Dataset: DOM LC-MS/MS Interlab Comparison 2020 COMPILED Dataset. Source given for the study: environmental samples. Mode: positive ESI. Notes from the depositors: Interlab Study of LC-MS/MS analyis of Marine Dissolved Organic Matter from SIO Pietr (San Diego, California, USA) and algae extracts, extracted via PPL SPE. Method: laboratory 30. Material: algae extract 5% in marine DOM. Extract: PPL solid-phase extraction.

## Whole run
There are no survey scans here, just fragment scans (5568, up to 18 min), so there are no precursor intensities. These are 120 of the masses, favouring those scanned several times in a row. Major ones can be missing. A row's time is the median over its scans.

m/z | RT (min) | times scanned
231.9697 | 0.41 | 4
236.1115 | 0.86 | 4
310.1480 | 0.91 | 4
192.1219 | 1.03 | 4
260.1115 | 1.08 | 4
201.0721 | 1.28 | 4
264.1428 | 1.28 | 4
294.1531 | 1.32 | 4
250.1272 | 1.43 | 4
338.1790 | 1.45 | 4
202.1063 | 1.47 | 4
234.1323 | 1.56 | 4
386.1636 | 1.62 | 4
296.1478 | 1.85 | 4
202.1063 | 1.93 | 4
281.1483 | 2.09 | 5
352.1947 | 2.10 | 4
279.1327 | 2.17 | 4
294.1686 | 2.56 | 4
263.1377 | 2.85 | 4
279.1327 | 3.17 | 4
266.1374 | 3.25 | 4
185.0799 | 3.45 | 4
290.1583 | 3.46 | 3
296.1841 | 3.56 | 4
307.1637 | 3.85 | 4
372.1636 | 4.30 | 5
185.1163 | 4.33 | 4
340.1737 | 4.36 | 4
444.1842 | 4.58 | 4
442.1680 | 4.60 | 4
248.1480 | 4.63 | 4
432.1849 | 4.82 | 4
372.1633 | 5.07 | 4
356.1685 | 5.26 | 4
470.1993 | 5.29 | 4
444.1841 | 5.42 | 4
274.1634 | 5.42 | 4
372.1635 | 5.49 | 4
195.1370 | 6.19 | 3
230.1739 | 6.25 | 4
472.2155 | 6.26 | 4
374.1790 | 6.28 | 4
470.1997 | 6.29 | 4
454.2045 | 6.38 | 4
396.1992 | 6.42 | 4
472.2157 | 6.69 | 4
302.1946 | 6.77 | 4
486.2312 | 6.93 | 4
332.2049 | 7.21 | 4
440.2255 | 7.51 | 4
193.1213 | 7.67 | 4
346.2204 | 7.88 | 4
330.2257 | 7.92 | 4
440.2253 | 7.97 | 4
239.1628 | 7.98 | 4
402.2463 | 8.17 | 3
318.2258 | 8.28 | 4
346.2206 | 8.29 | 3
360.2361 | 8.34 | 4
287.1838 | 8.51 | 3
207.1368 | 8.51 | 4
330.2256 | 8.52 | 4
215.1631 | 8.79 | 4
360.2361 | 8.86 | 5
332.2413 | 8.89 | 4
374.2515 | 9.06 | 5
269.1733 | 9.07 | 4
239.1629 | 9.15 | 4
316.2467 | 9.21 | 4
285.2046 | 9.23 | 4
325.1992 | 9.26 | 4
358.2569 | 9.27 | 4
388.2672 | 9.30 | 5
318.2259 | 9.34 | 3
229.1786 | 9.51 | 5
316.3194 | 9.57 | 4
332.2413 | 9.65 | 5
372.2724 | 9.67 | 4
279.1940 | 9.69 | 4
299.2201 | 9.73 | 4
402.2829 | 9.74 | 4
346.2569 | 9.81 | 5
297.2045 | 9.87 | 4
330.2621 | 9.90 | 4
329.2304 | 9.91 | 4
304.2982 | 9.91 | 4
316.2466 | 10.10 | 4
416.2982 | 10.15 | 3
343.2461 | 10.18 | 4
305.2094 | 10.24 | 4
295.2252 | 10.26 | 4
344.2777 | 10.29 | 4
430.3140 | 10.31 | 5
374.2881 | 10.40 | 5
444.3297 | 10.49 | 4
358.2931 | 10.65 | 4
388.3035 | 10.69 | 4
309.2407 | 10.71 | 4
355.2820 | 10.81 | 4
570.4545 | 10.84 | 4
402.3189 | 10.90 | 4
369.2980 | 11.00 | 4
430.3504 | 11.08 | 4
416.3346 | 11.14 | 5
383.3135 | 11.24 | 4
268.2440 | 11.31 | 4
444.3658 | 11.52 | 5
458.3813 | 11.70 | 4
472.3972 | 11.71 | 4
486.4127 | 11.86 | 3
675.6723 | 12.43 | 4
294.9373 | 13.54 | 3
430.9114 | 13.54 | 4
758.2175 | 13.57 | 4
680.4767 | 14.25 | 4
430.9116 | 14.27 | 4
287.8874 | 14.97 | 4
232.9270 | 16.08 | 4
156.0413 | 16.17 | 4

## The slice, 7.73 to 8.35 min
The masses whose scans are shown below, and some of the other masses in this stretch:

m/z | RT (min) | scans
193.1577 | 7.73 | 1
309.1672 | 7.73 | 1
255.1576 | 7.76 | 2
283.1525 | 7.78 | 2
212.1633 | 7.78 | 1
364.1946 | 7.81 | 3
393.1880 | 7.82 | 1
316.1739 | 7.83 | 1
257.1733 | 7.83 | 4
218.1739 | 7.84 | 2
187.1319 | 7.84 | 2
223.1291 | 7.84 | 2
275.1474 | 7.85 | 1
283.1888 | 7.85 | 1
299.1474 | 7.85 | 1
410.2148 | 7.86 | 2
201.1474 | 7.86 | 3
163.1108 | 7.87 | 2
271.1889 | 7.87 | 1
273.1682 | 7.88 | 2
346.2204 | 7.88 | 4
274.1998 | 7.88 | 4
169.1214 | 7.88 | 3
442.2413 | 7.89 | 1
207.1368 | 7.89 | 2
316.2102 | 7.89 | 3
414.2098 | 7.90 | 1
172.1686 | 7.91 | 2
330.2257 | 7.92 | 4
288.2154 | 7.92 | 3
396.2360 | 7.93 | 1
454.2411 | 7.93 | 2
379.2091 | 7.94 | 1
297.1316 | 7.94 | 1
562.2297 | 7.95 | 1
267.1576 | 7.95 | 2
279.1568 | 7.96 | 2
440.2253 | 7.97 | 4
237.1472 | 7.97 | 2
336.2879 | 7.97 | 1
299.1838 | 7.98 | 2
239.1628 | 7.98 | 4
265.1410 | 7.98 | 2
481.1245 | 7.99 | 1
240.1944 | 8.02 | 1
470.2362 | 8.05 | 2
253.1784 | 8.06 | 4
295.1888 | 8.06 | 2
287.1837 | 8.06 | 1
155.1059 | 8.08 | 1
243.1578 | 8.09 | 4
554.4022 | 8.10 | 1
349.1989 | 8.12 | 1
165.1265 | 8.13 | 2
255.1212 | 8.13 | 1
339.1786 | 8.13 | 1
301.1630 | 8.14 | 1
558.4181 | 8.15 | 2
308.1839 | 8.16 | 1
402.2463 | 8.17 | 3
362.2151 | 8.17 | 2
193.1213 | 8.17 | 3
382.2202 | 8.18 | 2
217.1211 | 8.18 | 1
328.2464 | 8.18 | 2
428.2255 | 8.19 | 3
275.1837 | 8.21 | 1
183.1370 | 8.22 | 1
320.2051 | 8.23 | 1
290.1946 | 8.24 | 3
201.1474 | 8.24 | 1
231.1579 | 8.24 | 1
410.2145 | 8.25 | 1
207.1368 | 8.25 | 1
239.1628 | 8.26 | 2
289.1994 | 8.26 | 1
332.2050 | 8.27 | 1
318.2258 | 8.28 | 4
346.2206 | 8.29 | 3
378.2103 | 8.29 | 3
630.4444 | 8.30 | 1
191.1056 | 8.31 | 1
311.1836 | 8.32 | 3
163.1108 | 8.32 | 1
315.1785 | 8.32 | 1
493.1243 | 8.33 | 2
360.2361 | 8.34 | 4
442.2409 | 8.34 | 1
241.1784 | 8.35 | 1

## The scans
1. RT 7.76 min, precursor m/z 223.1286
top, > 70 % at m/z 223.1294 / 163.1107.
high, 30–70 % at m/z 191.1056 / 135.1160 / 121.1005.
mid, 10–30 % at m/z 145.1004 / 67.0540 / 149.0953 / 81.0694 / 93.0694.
Best ion formula, uncertain: C11H20NaO3+. A better scan would help confirm this.
Assigned peaks: 67.0540 C5H7+ (C6H13NaO3 lost); 81.0694 C6H9+ (C5H11NaO3 lost); 93.0694 C7H9+; 121.1005 C9H13+; 135.1160 C10H15+; 145.1004 C11H13+; 149.0953 C10H13O+; 163.1107 C11H15O+; 223.1294 C11H20NaO3+ (precursor)

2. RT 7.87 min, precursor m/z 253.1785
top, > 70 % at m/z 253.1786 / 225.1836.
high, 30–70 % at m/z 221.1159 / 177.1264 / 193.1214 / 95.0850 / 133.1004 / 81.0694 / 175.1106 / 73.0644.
Composition C15H25O3+; not identified further.
Assigned peaks: 73.0644 C4H9O+ (C11H16O2 lost); 81.0694 C6H9+ (C9H16O3 lost); 95.0850 C7H11+ (C8H14O3 lost); 133.1004 C10H13+ (C5H12O3 lost); 175.1106 C12H15O+; 177.1264 C12H17O+ (C3H8O2 lost); 193.1214 C12H17O2+ (C3H8O lost); 225.1836 C14H25O2+ (CO lost); 253.1786 C15H25O3+ (precursor)

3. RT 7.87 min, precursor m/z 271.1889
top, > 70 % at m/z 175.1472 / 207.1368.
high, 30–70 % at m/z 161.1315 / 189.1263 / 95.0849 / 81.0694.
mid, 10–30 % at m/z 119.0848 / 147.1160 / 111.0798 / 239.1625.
C15H27O4+; most likely C15H26O4 as [M+H]+. No structure assigned.
Assigned peaks: 81.0694 C6H9+ (C9H18O4 lost); 95.0849 C7H11+ (C8H16O4 lost); 111.0798 C7H11O+ (C8H16O3 lost); 119.0848 C9H11+; 147.1160 C11H15+; 161.1315 C12H17+; 175.1472 C13H19+; 189.1263 C13H17O+; 207.1368 C13H19O2+; 239.1625 C14H23O3+ (CH4O lost)

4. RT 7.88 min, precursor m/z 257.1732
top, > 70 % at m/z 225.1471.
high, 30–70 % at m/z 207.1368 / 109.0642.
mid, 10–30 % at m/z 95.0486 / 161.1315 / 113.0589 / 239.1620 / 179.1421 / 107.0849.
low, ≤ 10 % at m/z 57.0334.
C14H25O4+; most likely C14H24O4 as [M+H]+. No structure assigned.
Assigned peaks: 57.0334 C3H5O+; 95.0486 C6H7O+ (C8H18O3 lost); 107.0849 C8H11+ (C6H14O4 lost); 109.0642 C7H9O+ (C7H16O3 lost); 113.0589 C6H9O2+ (C8H16O2 lost); 161.1315 C12H17+; 179.1421 C12H19O+ (C2H6O3 lost); 207.1368 C13H19O2+; 225.1471 C13H21O3+ (CH4O lost); 239.1620 C14H23O3+ (H2O lost)

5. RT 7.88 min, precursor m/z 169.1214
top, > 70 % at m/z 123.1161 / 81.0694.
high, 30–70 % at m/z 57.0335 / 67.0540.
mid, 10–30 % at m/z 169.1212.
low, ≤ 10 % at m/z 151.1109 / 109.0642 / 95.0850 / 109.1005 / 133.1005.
Composition C10H17O2+; not identified further. Possibly formed in the source.
Assigned peaks: 57.0335 C3H5O+ (C7H12O lost); 67.0540 C5H7+ (C5H10O2 lost); 81.0694 C6H9+ (C4H8O2 lost); 95.0850 C7H11+ (C3H6O2 lost); 109.0642 C7H9O+ (C3H8O lost); 109.1005 C8H13+ (C2H4O2 lost); 123.1161 C9H15+ (CH2O2 lost); 133.1005 C10H13+ (2 H2O lost); 151.1109 C10H15O+ (H2O lost); 169.1212 C10H17O2+ (precursor)

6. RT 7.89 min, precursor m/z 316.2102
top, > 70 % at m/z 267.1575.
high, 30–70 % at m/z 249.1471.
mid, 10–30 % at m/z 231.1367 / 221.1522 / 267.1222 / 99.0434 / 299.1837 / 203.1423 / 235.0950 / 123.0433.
C16H30NO5+; most likely C16H26O5 as [M+NH4]+. No structure assigned.
Assigned peaks: 99.0434 C5H7O2+; 123.0433 C7H7O2+; 203.1423 C14H19O+; 221.1522 C14H21O2+; 231.1367 C15H19O2+; 249.1471 C15H21O3+; 267.1575 C15H23O4+; 299.1837 C16H27O5+ (NH3 lost)

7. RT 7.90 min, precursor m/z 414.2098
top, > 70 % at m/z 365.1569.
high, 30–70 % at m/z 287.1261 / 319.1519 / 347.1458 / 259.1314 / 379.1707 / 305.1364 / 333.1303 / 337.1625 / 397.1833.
Composition C20H32NO8+; not identified further.
Assigned peaks: 287.1261 C17H19O4+; 305.1364 C17H21O5+; 319.1519 C18H23O5+; 337.1625 C18H25O6+ (C2H7NO2 lost); 365.1569 C19H25O7+; 397.1833 C20H29O8+ (NH3 lost)

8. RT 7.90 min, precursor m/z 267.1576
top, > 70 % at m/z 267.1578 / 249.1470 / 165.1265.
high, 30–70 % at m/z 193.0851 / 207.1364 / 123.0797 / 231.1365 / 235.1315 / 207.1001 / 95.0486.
Composition C15H23O4+; not identified further.
Assigned peaks: 95.0486 C6H7O+ (C9H16O3 lost); 123.0797 C8H11O+ (C7H12O3 lost); 165.1265 C11H17O+ (C4H6O3 lost); 193.0851 C11H13O3+ (C4H10O lost); 207.1001 C12H15O3+ (C3H8O lost); 207.1364 C13H19O2+ (C2H4O2 lost); 231.1365 C15H19O2+ (2 H2O lost); 235.1315 C14H19O3+ (CH4O lost); 249.1470 C15H21O3+ (H2O lost); 267.1578 C15H23O4+ (precursor)

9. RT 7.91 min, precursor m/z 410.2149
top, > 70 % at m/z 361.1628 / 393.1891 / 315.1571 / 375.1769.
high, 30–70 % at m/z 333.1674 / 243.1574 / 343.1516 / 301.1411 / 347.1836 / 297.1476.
C21H32NO7+; most likely C21H28O7 as [M+NH4]+. No structure assigned.
Assigned peaks: 243.1574 C13H23O4+ (C8H9NO3 lost); 297.1476 C19H21O3+; 301.1411 C18H21O4+; 315.1571 C19H23O4+; 333.1674 C19H25O5+ (C2H7NO2 lost); 343.1516 C20H23O5+; 347.1836 C20H27O5+ (CH5NO2 lost); 361.1628 C20H25O6+; 393.1891 C21H29O7+ (NH3 lost)

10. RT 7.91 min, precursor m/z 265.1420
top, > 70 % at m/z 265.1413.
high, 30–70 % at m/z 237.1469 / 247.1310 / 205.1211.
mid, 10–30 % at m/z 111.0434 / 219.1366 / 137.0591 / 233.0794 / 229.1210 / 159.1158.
Composition C15H21O4+; not identified further.
Assigned peaks: 111.0434 C6H7O2+ (C9H14O2 lost); 137.0591 C8H9O2+ (C7H12O2 lost); 159.1158 C12H15+ (C3H6O4 lost); 205.1211 C13H17O2+ (C2H4O2 lost); 219.1366 C14H19O2+ (CH2O2 lost); 229.1210 C15H17O2+ (2 H2O lost); 237.1469 C14H21O3+ (CO lost); 247.1310 C15H19O3+ (H2O lost); 265.1413 C15H21O4+ (precursor)

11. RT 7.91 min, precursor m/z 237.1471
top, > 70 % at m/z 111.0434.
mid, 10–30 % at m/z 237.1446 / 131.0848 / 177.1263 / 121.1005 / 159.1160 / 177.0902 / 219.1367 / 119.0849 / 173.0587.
Composition C14H21O3+; not identified further.
Assigned peaks: 111.0434 C6H7O2+ (C8H14O lost); 119.0849 C9H11+ (C5H10O3 lost); 121.1005 C9H13+ (C5H8O3 lost); 131.0848 C10H11+ (C4H10O3 lost); 159.1160 C12H15+ (C2H6O3 lost); 177.0902 C11H13O2+ (C3H8O lost); 177.1263 C12H17O+ (C2H4O2 lost); 219.1367 C14H19O2+ (H2O lost); 237.1446 C14H21O3+ (precursor)

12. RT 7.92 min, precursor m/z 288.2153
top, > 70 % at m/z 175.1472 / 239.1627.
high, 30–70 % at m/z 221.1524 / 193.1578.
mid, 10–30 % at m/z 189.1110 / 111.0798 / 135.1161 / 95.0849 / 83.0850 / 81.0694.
Composition C15H30NO4+; not identified further.
Assigned peaks: 81.0694 C6H9+; 83.0850 C6H11+; 95.0849 C7H11+ (C8H19NO4 lost); 111.0798 C7H11O+ (C8H19NO3 lost); 135.1161 C10H15+; 175.1472 C13H19+; 189.1110 C9H17O4+ (C6H13N lost); 193.1578 C13H21O+; 221.1524 C14H21O2+; 239.1627 C14H23O3+

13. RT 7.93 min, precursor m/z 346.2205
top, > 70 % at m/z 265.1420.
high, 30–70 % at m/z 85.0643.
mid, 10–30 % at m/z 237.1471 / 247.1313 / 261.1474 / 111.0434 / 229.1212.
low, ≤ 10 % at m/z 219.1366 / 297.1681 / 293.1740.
C17H32NO6+; most likely C17H28O6 as [M+NH4]+. No structure assigned.
Assigned peaks: 85.0643 C5H9O+; 111.0434 C6H7O2+; 219.1366 C14H19O2+; 229.1212 C15H17O2+; 237.1471 C14H21O3+; 247.1313 C15H19O3+; 261.1474 C16H21O3+; 265.1420 C15H21O4+; 293.1740 C17H25O4+ (2 H2O + NH3 lost); 297.1681 C16H25O5+

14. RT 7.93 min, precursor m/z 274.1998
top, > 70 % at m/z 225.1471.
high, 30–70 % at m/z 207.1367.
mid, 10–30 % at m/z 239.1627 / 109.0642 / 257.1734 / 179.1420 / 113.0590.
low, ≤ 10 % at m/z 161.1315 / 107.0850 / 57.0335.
Composition C14H28NO4+; not identified further.
Assigned peaks: 57.0335 C3H5O+; 107.0850 C8H11+; 109.0642 C7H9O+; 113.0590 C6H9O2+ (C8H19NO2 lost); 161.1315 C12H17+; 179.1420 C12H19O+; 207.1367 C13H19O2+; 225.1471 C13H21O3+; 239.1627 C14H23O3+ (H2O + NH3 lost); 257.1734 C14H25O4+ (NH3 lost)

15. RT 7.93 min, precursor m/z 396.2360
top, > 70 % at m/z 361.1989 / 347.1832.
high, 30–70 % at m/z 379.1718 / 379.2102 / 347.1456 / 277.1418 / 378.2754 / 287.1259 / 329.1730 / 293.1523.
C21H34NO6+; most likely C21H30O6 as [M+NH4]+. No structure assigned.
Assigned peaks: 277.1418 C16H21O4+ (C5H13NO2 lost); 293.1523 C20H21O2+; 329.1730 C20H25O4+; 347.1832 C20H27O5+; 361.1989 C21H29O5+ (H2O + NH3 lost); 379.2102 C21H31O6+ (NH3 lost)

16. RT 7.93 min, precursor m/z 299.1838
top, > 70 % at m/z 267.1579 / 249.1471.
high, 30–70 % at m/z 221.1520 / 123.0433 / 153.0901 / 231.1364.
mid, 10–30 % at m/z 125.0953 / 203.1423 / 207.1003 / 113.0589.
C16H27O5+; most likely C16H26O5 as [M+H]+. No structure assigned.
Assigned peaks: 113.0589 C6H9O2+ (C10H18O3 lost); 123.0433 C7H7O2+ (C9H20O3 lost); 125.0953 C8H13O+ (C8H14O4 lost); 153.0901 C9H13O2+ (C7H14O3 lost); 203.1423 C14H19O+; 221.1520 C14H21O2+ (C2H6O3 lost); 231.1364 C15H19O2+; 249.1471 C15H21O3+; 267.1579 C15H23O4+ (CH4O lost)

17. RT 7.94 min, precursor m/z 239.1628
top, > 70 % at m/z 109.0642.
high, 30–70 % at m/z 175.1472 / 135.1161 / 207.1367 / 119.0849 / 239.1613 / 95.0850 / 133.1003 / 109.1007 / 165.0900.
Composition C14H23O3+; not identified further.
Assigned peaks: 95.0850 C7H11+ (C7H12O3 lost); 109.0642 C7H9O+ (C7H14O2 lost); 109.1007 C8H13+ (C6H10O3 lost); 119.0849 C9H11+ (C5H12O3 lost); 133.1003 C10H13+ (C4H10O3 lost); 135.1161 C10H15+ (C4H8O3 lost); 165.0900 C10H13O2+ (C4H10O lost); 175.1472 C13H19+ (CH2O2 + H2O lost); 207.1367 C13H19O2+ (CH4O lost); 239.1613 C14H23O3+ (precursor)

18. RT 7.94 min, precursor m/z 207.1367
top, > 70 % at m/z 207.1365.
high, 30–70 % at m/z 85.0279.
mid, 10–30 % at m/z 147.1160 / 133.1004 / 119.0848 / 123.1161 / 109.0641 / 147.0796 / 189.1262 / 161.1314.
Composition C13H19O2+; not identified further.
Assigned peaks: 85.0279 C4H5O2+ (C9H14 lost); 109.0641 C7H9O+ (C6H10O lost); 119.0848 C9H11+ (C4H8O2 lost); 123.1161 C9H15+ (C4H4O2 lost); 133.1004 C10H13+ (C3H6O2 lost); 147.0796 C10H11O+ (C3H8O lost); 147.1160 C11H15+ (C2H4O2 lost); 161.1314 C12H17+ (CH2O2 lost); 189.1262 C13H17O+ (H2O lost); 207.1365 C13H19O2+ (precursor)

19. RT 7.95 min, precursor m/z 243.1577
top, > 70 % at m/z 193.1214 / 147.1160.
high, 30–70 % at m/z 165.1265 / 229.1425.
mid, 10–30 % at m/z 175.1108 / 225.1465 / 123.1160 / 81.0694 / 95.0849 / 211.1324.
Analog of Methyl jasmonate (CCC=CCC1C(=O)CCC1CC(=O)OC); mass difference +18.0106, +H2O. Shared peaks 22, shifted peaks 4. Ion formula C13H23O4+. The formula is firmer than the structure.
Assigned peaks: 81.0694 C6H9+ (C7H14O4 lost); 95.0849 C7H11+ (C6H12O4 lost); 123.1160 C9H15+ (C4H8O4 lost); 147.1160 C11H15+; 165.1265 C11H17O+ (C2H6O3 lost); 175.1108 C12H15O+; 193.1214 C12H17O2+; 211.1324 C12H19O3+ (CH4O lost); 225.1465 C13H21O3+ (H2O lost)

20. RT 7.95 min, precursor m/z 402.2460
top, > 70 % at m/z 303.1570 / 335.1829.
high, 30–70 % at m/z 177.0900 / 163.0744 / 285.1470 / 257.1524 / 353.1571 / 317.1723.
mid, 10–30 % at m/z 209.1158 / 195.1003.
C20H36NO7+; most likely C20H32O7 as [M+NH4]+. No structure assigned.
Assigned peaks: 163.0744 C10H11O2+; 177.0900 C11H13O2+; 195.1003 C11H15O3+; 209.1158 C12H17O3+ (C8H19NO4 lost); 257.1524 C17H21O2+; 285.1470 C18H21O3+; 303.1570 C18H23O4+; 317.1723 C19H25O4+; 335.1829 C19H27O5+

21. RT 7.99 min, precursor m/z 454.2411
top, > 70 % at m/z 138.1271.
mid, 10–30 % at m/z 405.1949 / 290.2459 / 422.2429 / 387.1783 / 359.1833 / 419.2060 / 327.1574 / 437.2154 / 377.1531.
Composition C23H36NO8+; not identified further.
Assigned peaks: 290.2459 C19H32NO+ (C4H4O7 lost); 327.1574 C20H23O4+; 359.1833 C21H27O5+; 387.1783 C22H27O6+; 437.2154 C23H33O8+ (NH3 lost)

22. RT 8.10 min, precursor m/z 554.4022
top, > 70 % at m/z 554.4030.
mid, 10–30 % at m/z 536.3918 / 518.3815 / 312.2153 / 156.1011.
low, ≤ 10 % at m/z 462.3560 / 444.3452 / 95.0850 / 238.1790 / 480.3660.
C31H56NO7+; most likely C31H55NO7 as [M+H]+. No structure assigned.
Assigned peaks: 95.0850 C7H11+; 156.1011 C8H14NO2+; 238.1790 C14H24NO2+; 312.2153 C17H30NO4+; 444.3452 C28H46NO3+; 462.3560 C28H48NO4+ (C3H8O3 lost); 480.3660 C28H50NO5+ (C3H6O2 lost); 518.3815 C31H52NO5+ (2 H2O lost); 536.3918 C31H54NO6+ (H2O lost); 554.4030 C31H56NO7+ (precursor)

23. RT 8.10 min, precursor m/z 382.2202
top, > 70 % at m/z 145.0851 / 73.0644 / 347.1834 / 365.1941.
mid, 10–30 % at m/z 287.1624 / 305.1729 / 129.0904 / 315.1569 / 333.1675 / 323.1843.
C20H32NO6+; most likely C20H28O6 as [M+NH4]+. No structure assigned.
Assigned peaks: 73.0644 C4H9O+; 129.0904 C7H13O2+; 145.0851 C7H13O3+; 287.1624 C18H23O3+; 305.1729 C18H25O4+ (C2H7NO2 lost); 315.1569 C19H23O4+; 323.1843 C18H27O5+ (C2H5NO lost); 333.1675 C19H25O5+; 347.1834 C20H27O5+ (H2O + NH3 lost); 365.1941 C20H29O6+ (NH3 lost)

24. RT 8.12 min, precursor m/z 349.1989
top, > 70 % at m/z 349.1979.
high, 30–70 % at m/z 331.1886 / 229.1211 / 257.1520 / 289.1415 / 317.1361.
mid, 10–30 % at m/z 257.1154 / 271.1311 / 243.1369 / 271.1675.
Composition C20H29O5+; not identified further.
Assigned peaks: 229.1211 C15H17O2+ (C5H12O3 lost); 243.1369 C16H19O2+ (C4H10O3 lost); 257.1520 C17H21O2+ (C3H8O3 lost); 271.1311 C17H19O3+; 271.1675 C18H23O2+ (C2H6O3 lost); 289.1415 C17H21O4+ (C3H8O lost); 331.1886 C20H27O4+ (H2O lost); 349.1979 C20H29O5+ (precursor)

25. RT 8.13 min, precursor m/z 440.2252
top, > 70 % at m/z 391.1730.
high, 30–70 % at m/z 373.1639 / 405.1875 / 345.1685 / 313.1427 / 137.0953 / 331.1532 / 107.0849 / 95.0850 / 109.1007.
Composition C22H34NO8+; not identified further.
Assigned peaks: 95.0850 C7H11+; 107.0849 C8H11+; 109.1007 C8H13+; 137.0953 C9H13O+; 345.1685 C20H25O5+; 391.1730 C21H27O7+; 405.1875 C22H29O7+ (H2O + NH3 lost)

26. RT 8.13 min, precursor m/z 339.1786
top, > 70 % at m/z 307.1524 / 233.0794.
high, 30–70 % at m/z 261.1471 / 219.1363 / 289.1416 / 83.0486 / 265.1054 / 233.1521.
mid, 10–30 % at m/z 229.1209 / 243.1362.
C18H27O6+; most likely C18H26O6 as [M+H]+. No structure assigned.
Assigned peaks: 83.0486 C5H7O+; 219.1363 C14H19O2+ (C4H8O4 lost); 229.1209 C15H17O2+; 233.1521 C15H21O2+ (C3H6O4 lost); 243.1362 C16H19O2+; 261.1471 C16H21O3+ (C2H6O3 lost); 265.1054 C14H17O5+ (C4H10O lost); 289.1416 C17H21O4+; 307.1524 C17H23O5+ (CH4O lost)

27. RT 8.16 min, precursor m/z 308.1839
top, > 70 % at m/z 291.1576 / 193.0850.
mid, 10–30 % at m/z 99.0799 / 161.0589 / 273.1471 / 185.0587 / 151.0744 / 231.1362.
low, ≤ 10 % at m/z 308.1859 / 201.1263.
C17H26NO4+; most likely C17H22O4 as [M+NH4]+. No structure assigned.
Assigned peaks: 99.0799 C6H11O+; 151.0744 C9H11O2+ (C8H15NO2 lost); 161.0589 C10H9O2+ (C7H17NO2 lost); 193.0850 C11H13O3+ (C6H13NO lost); 201.1263 C14H17O+ (C3H9NO3 lost); 231.1362 C15H19O2+ (C2H7NO2 lost); 273.1471 C17H21O3+ (H2O + NH3 lost); 291.1576 C17H23O4+ (NH3 lost); 308.1859 C17H26NO4+ (precursor)

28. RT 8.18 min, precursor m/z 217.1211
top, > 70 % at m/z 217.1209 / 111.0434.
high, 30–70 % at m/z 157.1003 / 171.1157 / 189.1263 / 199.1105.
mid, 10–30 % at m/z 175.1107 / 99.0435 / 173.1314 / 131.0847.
Composition C14H17O2+; not identified further.
Assigned peaks: 99.0435 C5H7O2+ (C9H10 lost); 111.0434 C6H7O2+ (C8H10 lost); 131.0847 C10H11+ (C4H6O2 lost); 157.1003 C12H13+ (C2H4O2 lost); 171.1157 C13H15+ (CH2O2 lost); 173.1314 C13H17+ (CO2 lost); 175.1107 C12H15O+ (C2H2O lost); 189.1263 C13H17O+ (CO lost); 199.1105 C14H15O+ (H2O lost); 217.1209 C14H17O2+ (precursor)

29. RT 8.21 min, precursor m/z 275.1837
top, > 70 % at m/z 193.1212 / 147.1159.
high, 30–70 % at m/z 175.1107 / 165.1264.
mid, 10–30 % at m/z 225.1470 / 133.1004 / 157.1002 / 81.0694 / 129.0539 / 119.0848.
C14H27O5+; most likely C14H26O5 as [M+H]+. No structure assigned.
Assigned peaks: 81.0694 C6H9+ (C8H18O5 lost); 119.0848 C9H11+; 129.0539 C6H9O3+ (C8H18O2 lost); 133.1004 C10H13+; 147.1159 C11H15+; 157.1002 C12H13+; 165.1264 C11H17O+; 175.1107 C12H15O+; 193.1212 C12H17O2+; 225.1470 C13H21O3+
Structure candidates for C14H26O5 [M+H]+, most likely first: dimethyl 3-hydroxydodecanedioate, COC(=O)CCCCCCCCC(O)CC(=O)OC: 0.10; not listed: 0.90

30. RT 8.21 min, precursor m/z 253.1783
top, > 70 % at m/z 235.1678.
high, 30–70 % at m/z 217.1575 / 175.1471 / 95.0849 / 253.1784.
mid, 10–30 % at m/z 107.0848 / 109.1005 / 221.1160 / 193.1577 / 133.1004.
Level 3: related to the [M+H-H2O]+ ion of 5-hydroxyculmorin, CC1(C)C(O)CCC2(C)C3C(O)CC2(C)C(O)C31, with +O (+15.9949 Da). (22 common, 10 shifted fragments) That gives C15H25O3+. Likely change: an extra oxygen (hydroxylated or oxidized form). The link is tentative.
Assigned peaks: 95.0849 C7H11+ (C8H14O3 lost); 107.0848 C8H11+ (C7H14O3 lost); 109.1005 C8H13+ (C7H12O3 lost); 133.1004 C10H13+ (C5H12O3 lost); 175.1471 C13H19+ (C2H6O3 lost); 193.1577 C13H21O+ (C2H4O2 lost); 217.1575 C15H21O+ (2 H2O lost); 235.1678 C15H23O2+ (H2O lost); 253.1784 C15H25O3+ (precursor)

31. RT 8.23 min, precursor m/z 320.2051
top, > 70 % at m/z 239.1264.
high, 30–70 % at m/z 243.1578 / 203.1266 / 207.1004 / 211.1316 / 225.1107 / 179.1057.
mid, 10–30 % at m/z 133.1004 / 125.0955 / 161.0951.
C15H30NO6+; most likely C15H26O6 as [M+NH4]+. No structure assigned.
Assigned peaks: 125.0955 C8H13O+ (C7H17NO5 lost); 133.1004 C10H13+; 161.0951 C11H13O+; 203.1266 C10H19O4+ (C5H11NO2 lost); 207.1004 C12H15O3+; 211.1316 C12H19O3+; 225.1107 C12H17O4+; 239.1264 C13H19O4+; 243.1578 C13H23O4+ (C2H7NO2 lost)

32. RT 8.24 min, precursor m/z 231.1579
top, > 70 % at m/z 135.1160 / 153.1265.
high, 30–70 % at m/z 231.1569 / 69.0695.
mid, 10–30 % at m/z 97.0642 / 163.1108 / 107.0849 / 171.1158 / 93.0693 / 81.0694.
Composition C12H23O4+; not identified further. Possibly formed in the source.
Assigned peaks: 69.0695 C5H9+ (C7H14O4 lost); 81.0694 C6H9+ (C6H14O4 lost); 93.0693 C7H9+; 97.0642 C6H9O+ (C6H14O3 lost); 107.0849 C8H11+; 135.1160 C10H15+; 153.1265 C10H17O+ (C2H6O3 lost); 163.1108 C11H15O+; 231.1569 C12H23O4+ (precursor)

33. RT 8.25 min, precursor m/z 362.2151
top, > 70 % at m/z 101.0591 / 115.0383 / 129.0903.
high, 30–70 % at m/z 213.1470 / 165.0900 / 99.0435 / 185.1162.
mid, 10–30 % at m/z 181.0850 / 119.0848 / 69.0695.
C17H32NO7+; most likely C17H28O7 as [M+NH4]+. No structure assigned.
Assigned peaks: 69.0695 C5H9+; 99.0435 C5H7O2+; 101.0591 C5H9O2+; 115.0383 C5H7O3+; 119.0848 C9H11+; 129.0903 C7H13O2+; 165.0900 C10H13O2+; 181.0850 C10H13O3+; 185.1162 C10H17O3+ (C7H15NO4 lost); 213.1470 C12H21O3+ (C5H11NO4 lost)

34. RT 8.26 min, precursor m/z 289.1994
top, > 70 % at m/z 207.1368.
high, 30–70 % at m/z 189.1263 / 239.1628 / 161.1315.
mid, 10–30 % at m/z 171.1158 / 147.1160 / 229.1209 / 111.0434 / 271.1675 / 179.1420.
C15H29O5+; most likely C15H28O5 as [M+H]+. No structure assigned.
Assigned peaks: 111.0434 C6H7O2+; 147.1160 C11H15+; 161.1315 C12H17+; 171.1158 C13H15+; 179.1420 C12H19O+; 189.1263 C13H17O+; 207.1368 C13H19O2+; 239.1628 C14H23O3+

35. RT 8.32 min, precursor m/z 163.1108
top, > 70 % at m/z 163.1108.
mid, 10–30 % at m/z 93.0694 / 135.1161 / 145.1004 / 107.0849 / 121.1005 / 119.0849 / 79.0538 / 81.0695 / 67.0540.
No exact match. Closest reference: 3-(2-methylpropyl)-3a,4,5,6-tetrahydro-2-benzofuran-1(3h)-one, CC(C)CC1OC(=O)C2=CCCCC21 ([M+H-H2O]+ 177.1274), shifted by -14.0157 (-CH2). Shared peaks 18, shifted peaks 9. Ion formula C11H15O+. The scaffold is a hypothesis.
Assigned peaks: 67.0540 C5H7+ (C6H8O lost); 79.0538 C6H7+ (C5H8O lost); 81.0695 C6H9+ (C5H6O lost); 93.0694 C7H9+ (C4H6O lost); 107.0849 C8H11+ (C3H4O lost); 119.0849 C9H11+ (C2H4O lost); 121.1005 C9H13+ (C2H2O lost); 135.1161 C10H15+ (CO lost); 145.1004 C11H13+ (H2O lost); 163.1108 C11H15O+ (precursor)

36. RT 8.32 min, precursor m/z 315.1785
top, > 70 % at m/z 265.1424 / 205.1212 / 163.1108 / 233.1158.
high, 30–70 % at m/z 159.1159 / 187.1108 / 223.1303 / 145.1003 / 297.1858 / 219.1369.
C16H27O6+; most likely C16H26O6 as [M+H]+. No structure assigned.
Assigned peaks: 145.1003 C11H13+; 159.1159 C12H15+; 163.1108 C11H15O+ (C5H12O5 lost); 187.1108 C13H15O+; 205.1212 C13H17O2+; 219.1369 C14H19O2+; 233.1158 C14H17O3+; 265.1424 C15H21O4+

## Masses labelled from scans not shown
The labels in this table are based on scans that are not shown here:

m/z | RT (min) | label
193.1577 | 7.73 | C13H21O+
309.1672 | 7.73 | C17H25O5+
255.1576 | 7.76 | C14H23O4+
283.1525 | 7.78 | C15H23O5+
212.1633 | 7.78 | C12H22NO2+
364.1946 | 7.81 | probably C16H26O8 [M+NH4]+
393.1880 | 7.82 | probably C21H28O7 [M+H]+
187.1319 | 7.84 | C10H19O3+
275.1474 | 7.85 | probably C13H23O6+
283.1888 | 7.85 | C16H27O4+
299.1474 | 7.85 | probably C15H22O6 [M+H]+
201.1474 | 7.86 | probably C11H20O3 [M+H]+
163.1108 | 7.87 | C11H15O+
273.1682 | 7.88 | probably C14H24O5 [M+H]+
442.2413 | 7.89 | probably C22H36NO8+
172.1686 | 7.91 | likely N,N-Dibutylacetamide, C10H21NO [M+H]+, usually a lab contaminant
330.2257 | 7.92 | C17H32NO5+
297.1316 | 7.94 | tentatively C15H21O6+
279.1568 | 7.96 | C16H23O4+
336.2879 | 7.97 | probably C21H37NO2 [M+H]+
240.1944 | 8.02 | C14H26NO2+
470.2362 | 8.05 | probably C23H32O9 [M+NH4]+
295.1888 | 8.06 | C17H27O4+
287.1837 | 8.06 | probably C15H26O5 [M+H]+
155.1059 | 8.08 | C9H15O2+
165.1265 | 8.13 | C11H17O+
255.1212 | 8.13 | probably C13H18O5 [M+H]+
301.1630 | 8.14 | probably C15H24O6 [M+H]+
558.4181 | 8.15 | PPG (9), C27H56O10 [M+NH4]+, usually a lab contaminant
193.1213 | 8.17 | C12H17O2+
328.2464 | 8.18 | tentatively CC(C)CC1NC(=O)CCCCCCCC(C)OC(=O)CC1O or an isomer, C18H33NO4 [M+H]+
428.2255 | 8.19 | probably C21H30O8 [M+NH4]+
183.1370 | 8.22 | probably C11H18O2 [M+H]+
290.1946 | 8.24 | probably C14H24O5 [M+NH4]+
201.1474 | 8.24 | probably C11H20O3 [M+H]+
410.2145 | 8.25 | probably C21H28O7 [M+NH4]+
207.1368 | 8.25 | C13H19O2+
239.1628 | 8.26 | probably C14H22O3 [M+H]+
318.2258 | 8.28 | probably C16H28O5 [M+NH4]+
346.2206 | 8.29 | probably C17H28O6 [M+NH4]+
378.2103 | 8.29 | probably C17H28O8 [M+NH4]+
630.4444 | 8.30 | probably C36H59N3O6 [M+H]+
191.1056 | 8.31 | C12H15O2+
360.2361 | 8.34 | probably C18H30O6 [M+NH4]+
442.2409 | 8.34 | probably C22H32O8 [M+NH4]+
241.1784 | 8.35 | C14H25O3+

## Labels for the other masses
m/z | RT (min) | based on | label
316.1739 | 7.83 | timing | probably [M+NH4]+ of the molecule that gives 299.1474 (C15H22O6)
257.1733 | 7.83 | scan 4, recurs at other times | probably C14H24O4 [M+H]+ (perhaps background, or a peak's tail)
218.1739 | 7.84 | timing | probably [M+NH4]+ of the molecule that gives 201.1474 (C11H20O3)
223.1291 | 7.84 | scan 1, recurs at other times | tentatively C11H20NaO3+ (perhaps background, or a peak's tail)
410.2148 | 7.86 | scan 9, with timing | probably [M+NH4]+ of the molecule that gives 393.1880 (C21H28O7)
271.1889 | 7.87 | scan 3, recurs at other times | probably C15H26O4 [M+H]+ (perhaps background, or a peak's tail)
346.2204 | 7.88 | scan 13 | probably C17H28O6 [M+NH4]+
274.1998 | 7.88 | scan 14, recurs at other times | C14H28NO4+ (perhaps background, or a peak's tail)
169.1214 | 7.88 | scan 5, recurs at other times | C10H17O2+ (perhaps background, or a peak's tail)
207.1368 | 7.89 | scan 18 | C13H19O2+
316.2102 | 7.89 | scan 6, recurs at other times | probably C16H26O5 [M+NH4]+ (perhaps background, or a peak's tail)
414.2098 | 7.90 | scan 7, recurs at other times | C20H32NO8+ (perhaps background, or a peak's tail)
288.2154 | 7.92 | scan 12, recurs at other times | C15H30NO4+ (perhaps background, or a peak's tail)
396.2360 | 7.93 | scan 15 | probably C21H30O6 [M+NH4]+
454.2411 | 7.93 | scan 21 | C23H36NO8+
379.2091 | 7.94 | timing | probably [M+H]+ of the molecule that gives 396.2360 (C21H30O6)
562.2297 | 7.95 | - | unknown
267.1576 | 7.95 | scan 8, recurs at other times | C15H23O4+ (perhaps background, or a peak's tail)
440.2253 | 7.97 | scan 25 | C22H34NO8+
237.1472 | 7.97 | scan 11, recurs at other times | C14H21O3+ (perhaps background, or a peak's tail)
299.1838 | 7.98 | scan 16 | probably C16H26O5 [M+H]+
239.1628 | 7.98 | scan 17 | C14H23O3+
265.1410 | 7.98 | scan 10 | C15H21O4+
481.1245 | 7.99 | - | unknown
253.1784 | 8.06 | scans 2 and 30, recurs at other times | C15H25O3+ (perhaps background, or a peak's tail)
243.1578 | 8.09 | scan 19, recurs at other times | C13H23O4+ (perhaps background, or a peak's tail)
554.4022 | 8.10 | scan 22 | probably C31H55NO7 [M+H]+
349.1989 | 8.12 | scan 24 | C20H29O5+
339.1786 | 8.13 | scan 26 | probably C18H26O6 [M+H]+
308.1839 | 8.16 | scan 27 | probably C17H22O4 [M+NH4]+
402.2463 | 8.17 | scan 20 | probably C20H32O7 [M+NH4]+
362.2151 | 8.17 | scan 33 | probably C17H28O7 [M+NH4]+
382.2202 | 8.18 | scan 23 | probably C20H28O6 [M+NH4]+
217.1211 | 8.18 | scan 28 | C14H17O2+
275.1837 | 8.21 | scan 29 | probably C14H26O5 [M+H]+
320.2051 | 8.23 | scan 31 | probably C15H26O6 [M+NH4]+
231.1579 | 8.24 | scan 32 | C12H23O4+
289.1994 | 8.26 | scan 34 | probably C15H28O5 [M+H]+
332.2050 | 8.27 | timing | probably [M+NH4]+ of the molecule that gives 315.1785 (C16H26O6)
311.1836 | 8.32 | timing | probably [M+H-H2O]+ of the molecule that gives 346.2206 (C17H28O6)
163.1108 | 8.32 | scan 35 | C11H15O+
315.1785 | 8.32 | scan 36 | probably C16H26O6 [M+H]+
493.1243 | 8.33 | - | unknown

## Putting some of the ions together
- At 7.82 min, 2 masses probably come from one molecule, C21H28O7: 393.1880 [M+H]+ and 410.2148 [M+NH4]+.
- At 7.85 min, 2 masses probably come from one molecule, C15H22O6: 299.1474 [M+H]+ and 316.1739 [M+NH4]+.
- At 7.86 min, 2 masses probably come from one molecule, C11H20O3: 201.1474 [M+H]+ and 218.1739 [M+NH4]+.
- At 7.93 min, 2 masses probably come from one molecule, C21H30O6: 396.2360 [M+NH4]+ and 379.2091 [M+H]+.
- At 8.29 min, 2 masses probably come from one molecule, C17H28O6: 346.2206 [M+NH4]+ and 311.1836 [M+H-H2O]+.
- At 8.32 min, 2 masses probably come from one molecule, C16H26O6: 315.1785 [M+H]+ and 332.2050 [M+NH4]+.